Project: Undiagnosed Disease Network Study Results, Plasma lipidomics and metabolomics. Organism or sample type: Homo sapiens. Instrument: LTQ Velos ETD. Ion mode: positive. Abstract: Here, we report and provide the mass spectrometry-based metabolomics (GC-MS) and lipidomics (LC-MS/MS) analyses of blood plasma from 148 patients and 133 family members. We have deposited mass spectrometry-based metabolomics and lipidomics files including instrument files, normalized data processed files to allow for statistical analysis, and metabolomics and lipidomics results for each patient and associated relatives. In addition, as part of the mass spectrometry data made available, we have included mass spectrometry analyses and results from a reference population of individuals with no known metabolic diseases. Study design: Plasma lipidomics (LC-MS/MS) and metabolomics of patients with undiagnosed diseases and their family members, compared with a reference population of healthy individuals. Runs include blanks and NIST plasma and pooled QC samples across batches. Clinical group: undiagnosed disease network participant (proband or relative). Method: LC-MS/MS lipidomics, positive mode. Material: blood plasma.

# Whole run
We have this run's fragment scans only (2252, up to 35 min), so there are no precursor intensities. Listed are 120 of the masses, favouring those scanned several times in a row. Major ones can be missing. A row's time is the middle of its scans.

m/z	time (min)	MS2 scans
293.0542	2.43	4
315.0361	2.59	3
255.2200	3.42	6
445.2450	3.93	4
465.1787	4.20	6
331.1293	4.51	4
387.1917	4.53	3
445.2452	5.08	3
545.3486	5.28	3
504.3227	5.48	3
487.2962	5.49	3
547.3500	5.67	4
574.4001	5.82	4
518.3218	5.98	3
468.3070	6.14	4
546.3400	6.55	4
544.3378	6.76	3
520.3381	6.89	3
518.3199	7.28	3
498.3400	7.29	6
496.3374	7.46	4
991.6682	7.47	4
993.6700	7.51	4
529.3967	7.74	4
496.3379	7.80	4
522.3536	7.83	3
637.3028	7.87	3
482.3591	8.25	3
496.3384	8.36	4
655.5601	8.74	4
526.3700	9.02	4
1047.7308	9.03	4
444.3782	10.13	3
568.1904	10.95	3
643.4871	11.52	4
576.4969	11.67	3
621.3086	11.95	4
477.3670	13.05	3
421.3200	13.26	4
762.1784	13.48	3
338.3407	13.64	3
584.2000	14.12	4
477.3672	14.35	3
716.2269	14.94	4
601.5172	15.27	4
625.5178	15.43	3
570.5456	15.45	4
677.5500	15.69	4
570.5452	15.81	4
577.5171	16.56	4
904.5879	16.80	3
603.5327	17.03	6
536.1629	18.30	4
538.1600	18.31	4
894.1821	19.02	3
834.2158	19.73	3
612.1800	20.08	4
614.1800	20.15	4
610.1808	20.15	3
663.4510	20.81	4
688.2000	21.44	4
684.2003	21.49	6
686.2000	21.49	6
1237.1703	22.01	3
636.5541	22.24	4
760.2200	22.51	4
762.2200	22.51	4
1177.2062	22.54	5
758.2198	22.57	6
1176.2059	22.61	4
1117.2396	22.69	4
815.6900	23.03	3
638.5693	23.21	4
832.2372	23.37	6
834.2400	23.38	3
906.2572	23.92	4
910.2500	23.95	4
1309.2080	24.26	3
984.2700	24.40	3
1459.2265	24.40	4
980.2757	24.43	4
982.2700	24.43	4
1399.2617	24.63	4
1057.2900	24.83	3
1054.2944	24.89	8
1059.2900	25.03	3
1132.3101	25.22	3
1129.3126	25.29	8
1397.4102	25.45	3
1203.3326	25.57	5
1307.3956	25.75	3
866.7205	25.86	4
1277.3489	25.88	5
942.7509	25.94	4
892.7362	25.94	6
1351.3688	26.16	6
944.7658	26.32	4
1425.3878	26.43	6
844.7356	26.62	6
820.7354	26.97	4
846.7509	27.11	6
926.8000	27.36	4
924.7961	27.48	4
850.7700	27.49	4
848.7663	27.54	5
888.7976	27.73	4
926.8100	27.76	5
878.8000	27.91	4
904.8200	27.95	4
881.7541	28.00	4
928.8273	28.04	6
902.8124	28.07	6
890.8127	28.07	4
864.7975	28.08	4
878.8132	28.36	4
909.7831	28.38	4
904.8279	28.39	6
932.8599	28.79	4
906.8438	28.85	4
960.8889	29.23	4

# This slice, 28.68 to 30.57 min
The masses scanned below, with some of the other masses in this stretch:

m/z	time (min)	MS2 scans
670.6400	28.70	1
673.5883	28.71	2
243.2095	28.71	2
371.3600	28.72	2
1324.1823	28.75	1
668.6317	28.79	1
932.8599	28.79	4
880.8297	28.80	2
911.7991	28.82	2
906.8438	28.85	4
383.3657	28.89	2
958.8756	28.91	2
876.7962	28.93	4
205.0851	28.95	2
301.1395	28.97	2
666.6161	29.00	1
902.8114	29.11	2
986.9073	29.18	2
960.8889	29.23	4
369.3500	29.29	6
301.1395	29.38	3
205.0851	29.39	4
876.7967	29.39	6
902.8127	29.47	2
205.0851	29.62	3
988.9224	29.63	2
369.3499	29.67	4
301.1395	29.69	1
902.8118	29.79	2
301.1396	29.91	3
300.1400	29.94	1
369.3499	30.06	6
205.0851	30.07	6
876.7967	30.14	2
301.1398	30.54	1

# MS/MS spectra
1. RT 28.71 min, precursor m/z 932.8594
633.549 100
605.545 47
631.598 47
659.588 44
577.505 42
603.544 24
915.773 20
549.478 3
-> Ion formula C59H114NO6+; adduct and structure open.

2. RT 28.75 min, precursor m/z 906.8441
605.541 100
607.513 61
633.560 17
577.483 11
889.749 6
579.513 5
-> Ion formula probably C57H112NO6+. A better scan would help confirm this.

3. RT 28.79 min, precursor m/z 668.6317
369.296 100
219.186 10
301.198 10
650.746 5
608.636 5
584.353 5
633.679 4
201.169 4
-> Ion formula C45H82NO2+; adduct and structure open. A better scan would help confirm this. Much of the strong signal is not assigned to this ion.

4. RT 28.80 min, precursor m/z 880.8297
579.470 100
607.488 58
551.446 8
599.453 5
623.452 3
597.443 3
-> Ion formula C55H110NO6+; adduct and structure open. A better scan would help confirm this. Much of the strong signal is not assigned to this ion.

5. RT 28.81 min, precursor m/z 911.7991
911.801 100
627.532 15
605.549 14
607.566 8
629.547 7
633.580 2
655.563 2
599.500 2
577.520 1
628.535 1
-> C57H108NaO6+; most likely C57H108O6 as [M+Na]+. No structure assigned. Confidence 0.87. Class: Glycerolipids.
Annotated peaks:
  577.520 C37H69O4+
  599.500 C37H68NaO4+
  605.549 C39H73O4+
  607.566 C39H75O4+
  627.532 C39H72NaO4+
  655.563 C41H76NaO4+
  911.801 C57H108NaO6+ precursor

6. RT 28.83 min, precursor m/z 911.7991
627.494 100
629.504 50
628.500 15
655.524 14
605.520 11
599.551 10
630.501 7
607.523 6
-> Ion formula probably C57H108NaO6+.
Annotated peaks:
  627.494 C38H68NaO5+
  655.524 C40H72NaO5+

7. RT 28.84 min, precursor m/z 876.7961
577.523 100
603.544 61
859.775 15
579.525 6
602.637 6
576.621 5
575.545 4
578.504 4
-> Ion formula probably C55H106NO6+. A better scan would help confirm this.

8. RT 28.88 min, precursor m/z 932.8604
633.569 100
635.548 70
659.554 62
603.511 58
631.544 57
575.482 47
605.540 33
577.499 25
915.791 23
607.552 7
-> Ion formula C59H114NO6+; adduct and structure open. Much of the strong signal is not assigned to this ion.

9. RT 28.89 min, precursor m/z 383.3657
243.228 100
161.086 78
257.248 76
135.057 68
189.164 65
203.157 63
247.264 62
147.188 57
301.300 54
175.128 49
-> Ion formula C28H47+; adduct and structure open. A better scan would help confirm this. Much of the strong signal is not assigned to this ion.

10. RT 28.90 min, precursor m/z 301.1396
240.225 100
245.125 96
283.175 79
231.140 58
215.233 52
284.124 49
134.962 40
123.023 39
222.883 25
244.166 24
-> Ion formula probably C16H22NaO4+. A better scan would help confirm this.

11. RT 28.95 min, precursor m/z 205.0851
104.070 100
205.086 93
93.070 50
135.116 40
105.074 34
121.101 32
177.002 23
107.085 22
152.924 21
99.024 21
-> Ion formula C12H13O3+; adduct and structure open. A better scan would help confirm this.

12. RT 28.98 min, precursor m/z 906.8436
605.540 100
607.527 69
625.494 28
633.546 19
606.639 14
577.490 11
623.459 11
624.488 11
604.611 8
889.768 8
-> Elutes with scan 5, and the two masses fit one molecule, C57H108O6, as [M+Na]+ there and [M+NH4]+ here. The ion is then C57H112NO6+.

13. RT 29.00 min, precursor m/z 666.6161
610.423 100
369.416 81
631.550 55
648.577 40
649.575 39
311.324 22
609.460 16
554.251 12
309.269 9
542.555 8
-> Ion formula probably C45H80NO2+. A better scan would help confirm this. Much of the strong signal is not assigned to this ion.

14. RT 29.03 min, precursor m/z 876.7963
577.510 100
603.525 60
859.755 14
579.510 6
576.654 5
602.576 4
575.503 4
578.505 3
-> Ion formula C55H106NO6+; adduct and structure open. A better scan would help confirm this.

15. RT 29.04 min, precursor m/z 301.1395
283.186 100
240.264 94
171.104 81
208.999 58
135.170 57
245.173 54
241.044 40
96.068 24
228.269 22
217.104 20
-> Ion formula probably C16H22NaO4+. A better scan would help confirm this.

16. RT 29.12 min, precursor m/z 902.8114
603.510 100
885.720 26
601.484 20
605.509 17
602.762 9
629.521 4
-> Ion formula C57H108NO6+; adduct and structure open. A better scan would help confirm this. Much of the strong signal is not assigned to this ion.

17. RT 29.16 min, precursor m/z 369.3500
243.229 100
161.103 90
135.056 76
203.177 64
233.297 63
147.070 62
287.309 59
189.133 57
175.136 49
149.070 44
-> Ion formula probably C27H45+. A better scan would help confirm this. Much of the strong signal is not assigned to this ion.

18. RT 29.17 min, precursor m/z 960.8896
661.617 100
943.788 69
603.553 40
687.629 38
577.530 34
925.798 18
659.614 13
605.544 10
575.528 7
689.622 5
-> Ion formula C61H118NO6+; adduct and structure open. A better scan would help confirm this.

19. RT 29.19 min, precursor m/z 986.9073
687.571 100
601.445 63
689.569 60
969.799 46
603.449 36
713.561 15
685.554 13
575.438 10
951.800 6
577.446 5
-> Ion formula probably C63H120NO6+. Much of the strong signal is not assigned to this ion.

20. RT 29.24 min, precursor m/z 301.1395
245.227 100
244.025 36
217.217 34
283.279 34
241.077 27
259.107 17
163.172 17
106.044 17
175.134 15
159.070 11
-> Ion formula probably C16H22NaO4+. A better scan would help confirm this.

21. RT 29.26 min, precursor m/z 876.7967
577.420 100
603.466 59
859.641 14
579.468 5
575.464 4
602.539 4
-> Ion formula probably C55H106NO6+. Much of the strong signal is not assigned to this ion.

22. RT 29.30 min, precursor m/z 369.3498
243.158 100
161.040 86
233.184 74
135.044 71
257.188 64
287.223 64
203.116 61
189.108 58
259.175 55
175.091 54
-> Ion formula C27H45+; adduct and structure open. A better scan would help confirm this. Much of the strong signal is not assigned to this ion.

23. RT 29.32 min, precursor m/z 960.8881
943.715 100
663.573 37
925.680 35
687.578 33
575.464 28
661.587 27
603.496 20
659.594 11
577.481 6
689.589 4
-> Ion formula C61H118NO6+; adduct and structure open. A better scan would help confirm this. Much of the strong signal is not assigned to this ion.

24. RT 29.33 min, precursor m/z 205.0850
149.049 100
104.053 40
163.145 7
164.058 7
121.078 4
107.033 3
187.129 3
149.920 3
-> Ion formula probably C12H13O3+. A better scan would help confirm this. Much of the strong signal is not assigned to this ion.

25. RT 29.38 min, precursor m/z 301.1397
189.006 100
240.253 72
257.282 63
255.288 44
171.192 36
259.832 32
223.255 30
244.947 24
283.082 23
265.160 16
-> Ion formula probably C16H22NaO4+. A better scan would help confirm this.

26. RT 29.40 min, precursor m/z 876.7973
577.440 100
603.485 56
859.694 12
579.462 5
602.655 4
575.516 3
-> Ion formula C55H106NO6+; adduct and structure open. A better scan would help confirm this. Much of the strong signal is not assigned to this ion.

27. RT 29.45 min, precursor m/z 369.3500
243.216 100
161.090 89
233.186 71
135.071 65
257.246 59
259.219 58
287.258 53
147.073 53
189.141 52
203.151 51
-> Ion formula probably C27H45+. A better scan would help confirm this. Much of the strong signal is not assigned to this ion.

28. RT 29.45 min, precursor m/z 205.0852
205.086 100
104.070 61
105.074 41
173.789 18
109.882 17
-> Ion formula probably C12H13O3+. A better scan would help confirm this.

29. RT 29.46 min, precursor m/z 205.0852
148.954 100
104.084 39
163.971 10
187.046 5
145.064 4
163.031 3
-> Ion formula probably C12H13O3+. A better scan would help confirm this. Much of the strong signal is not assigned to this ion.

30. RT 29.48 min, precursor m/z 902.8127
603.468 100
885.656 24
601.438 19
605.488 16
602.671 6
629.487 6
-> Ion formula C57H108NO6+; adduct and structure open. A better scan would help confirm this. Much of the strong signal is not assigned to this ion.

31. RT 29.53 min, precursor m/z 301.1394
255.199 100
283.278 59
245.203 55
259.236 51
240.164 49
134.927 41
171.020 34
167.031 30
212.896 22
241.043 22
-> Ion formula probably C16H22NaO4+. A better scan would help confirm this.

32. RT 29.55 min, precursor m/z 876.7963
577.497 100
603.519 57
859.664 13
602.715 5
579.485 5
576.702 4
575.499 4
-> Ion formula probably C55H106NO6+. A better scan would help confirm this. Much of the strong signal is not assigned to this ion.

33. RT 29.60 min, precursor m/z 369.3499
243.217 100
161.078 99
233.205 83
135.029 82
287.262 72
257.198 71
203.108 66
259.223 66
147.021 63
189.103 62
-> Ion formula probably C27H45+. A better scan would help confirm this. Much of the strong signal is not assigned to this ion.

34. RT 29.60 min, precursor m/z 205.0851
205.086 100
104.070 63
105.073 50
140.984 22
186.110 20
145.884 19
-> Ion formula probably C12H13O3+. A better scan would help confirm this.

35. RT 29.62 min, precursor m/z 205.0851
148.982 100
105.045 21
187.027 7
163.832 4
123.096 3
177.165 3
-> Ion formula probably C12H13O3+. A better scan would help confirm this. Much of the strong signal is not assigned to this ion.

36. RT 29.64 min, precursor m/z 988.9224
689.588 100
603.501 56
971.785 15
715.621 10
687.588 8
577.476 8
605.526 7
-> Ion formula C63H122NO6+; adduct and structure open. A better scan would help confirm this. Much of the strong signal is not assigned to this ion.

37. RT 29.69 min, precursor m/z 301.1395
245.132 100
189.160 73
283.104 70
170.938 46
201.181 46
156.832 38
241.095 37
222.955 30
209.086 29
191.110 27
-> Ion formula probably C16H22NaO4+. A better scan would help confirm this.

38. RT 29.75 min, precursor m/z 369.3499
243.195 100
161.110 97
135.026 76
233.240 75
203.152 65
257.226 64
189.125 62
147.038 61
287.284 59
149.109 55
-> Ion formula probably C27H45+. A better scan would help confirm this. Much of the strong signal is not assigned to this ion.

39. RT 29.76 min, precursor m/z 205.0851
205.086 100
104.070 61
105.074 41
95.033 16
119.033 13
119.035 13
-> Ion formula probably C12H13O3+. A better scan would help confirm this.

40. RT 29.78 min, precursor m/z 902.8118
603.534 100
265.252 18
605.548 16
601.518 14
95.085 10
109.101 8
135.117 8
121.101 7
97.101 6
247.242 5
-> triacylglycerol; TG 54:3; C57H104O6; [M+NH4]+.
Annotated peaks:
  95.085 C7H11+
  97.101 C7H13+
  109.101 C8H13+
  121.101 C9H13+
  135.117 C10H15+
  247.242 C18H31+
  265.252 C18H33O+
  601.518 C39H69O4+
  603.534 C39H71O4+
  605.548 C39H73O4+

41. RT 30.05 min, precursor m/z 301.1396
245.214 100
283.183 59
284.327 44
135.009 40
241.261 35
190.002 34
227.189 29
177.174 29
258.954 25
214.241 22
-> Ion formula probably C16H22NaO4+.

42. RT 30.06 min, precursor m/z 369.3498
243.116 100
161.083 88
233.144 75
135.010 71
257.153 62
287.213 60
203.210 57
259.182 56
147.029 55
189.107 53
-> Ion formula C27H45+; adduct and structure open. A better scan would help confirm this. Much of the strong signal is not assigned to this ion.

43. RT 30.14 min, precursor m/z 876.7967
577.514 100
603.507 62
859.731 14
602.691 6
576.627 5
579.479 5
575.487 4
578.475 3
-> Ion formula C55H106NO6+; adduct and structure open.

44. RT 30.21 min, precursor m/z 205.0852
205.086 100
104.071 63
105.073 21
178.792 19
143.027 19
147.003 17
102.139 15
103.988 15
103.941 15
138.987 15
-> Ion formula probably C12H13O3+. A better scan would help confirm this.

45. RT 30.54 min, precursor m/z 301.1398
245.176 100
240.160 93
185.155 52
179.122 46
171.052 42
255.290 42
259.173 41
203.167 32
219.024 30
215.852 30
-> Ion formula probably C16H22NaO4+. A better scan would help confirm this.

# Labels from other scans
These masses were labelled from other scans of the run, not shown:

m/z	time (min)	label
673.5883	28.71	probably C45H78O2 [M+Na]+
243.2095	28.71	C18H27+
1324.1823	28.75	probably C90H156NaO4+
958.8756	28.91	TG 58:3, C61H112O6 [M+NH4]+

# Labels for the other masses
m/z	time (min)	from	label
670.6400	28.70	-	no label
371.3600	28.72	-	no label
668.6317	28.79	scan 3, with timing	probably [M+NH4]+ of the molecule that gives 673.5883 (C45H78O2)
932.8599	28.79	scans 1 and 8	probably C59H114NO6+
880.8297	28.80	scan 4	probably C55H110NO6+ (the spectrum may be mixed)
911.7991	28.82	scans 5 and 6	probably C57H108O6 [M+Na]+
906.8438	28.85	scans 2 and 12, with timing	probably [M+NH4]+ of the molecule that gives 911.7991 (C57H108O6)
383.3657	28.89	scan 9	probably C28H47+ (the spectrum may be mixed)
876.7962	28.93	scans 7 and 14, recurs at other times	tentatively C55H106NO6+ (perhaps background, or a peak's tail)
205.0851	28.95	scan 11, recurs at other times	probably C12H13O3+ (perhaps background, or a peak's tail)
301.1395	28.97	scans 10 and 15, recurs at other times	tentatively C16H22NaO4+ (perhaps background, or a peak's tail)
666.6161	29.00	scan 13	tentatively C45H80NO2+ (the spectrum may be mixed)
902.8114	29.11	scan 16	probably C57H108NO6+ (the spectrum may be mixed)
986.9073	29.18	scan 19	tentatively C63H120NO6+ (the spectrum may be mixed)
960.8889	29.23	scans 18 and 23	probably C61H118NO6+
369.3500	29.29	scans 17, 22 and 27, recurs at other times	tentatively C27H45+ (the spectrum may be mixed) (perhaps background, or a peak's tail)
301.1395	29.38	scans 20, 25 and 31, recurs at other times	tentatively C16H22NaO4+ (perhaps background, or a peak's tail)
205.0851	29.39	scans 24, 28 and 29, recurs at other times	tentatively C12H13O3+ (the spectrum may be mixed) (perhaps background, or a peak's tail)
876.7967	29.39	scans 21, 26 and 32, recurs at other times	tentatively C55H106NO6+ (the spectrum may be mixed) (perhaps background, or a peak's tail)
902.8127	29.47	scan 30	probably C57H108NO6+ (the spectrum may be mixed)
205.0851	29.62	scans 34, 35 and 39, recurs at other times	tentatively C12H13O3+ (perhaps background, or a peak's tail)
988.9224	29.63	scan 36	probably C63H122NO6+ (the spectrum may be mixed)
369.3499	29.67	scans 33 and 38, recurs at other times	tentatively C27H45+ (the spectrum may be mixed) (perhaps background, or a peak's tail)
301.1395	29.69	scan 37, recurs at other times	tentatively C16H22NaO4+ (perhaps background, or a peak's tail)
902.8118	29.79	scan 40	TG 54:3, C57H104O6 [M+NH4]+
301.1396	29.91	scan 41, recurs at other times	tentatively C16H22NaO4+ (perhaps background, or a peak's tail)
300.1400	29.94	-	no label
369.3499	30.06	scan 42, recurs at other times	probably C27H45+ (the spectrum may be mixed) (perhaps background, or a peak's tail)
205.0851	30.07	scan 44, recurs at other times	tentatively C12H13O3+ (perhaps background, or a peak's tail)
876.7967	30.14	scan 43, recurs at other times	probably C55H106NO6+ (perhaps background, or a peak's tail)
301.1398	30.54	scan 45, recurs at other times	tentatively C16H22NaO4+ (perhaps background, or a peak's tail)

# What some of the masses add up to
- At 28.71 min, 2 masses probably come from one molecule, C45H78O2: 673.5883 [M+Na]+ and 668.6317 [M+NH4]+.
- At 28.82 min, 2 masses probably come from one molecule, C57H108O6: 911.7991 [M+Na]+ and 906.8438 [M+NH4]+.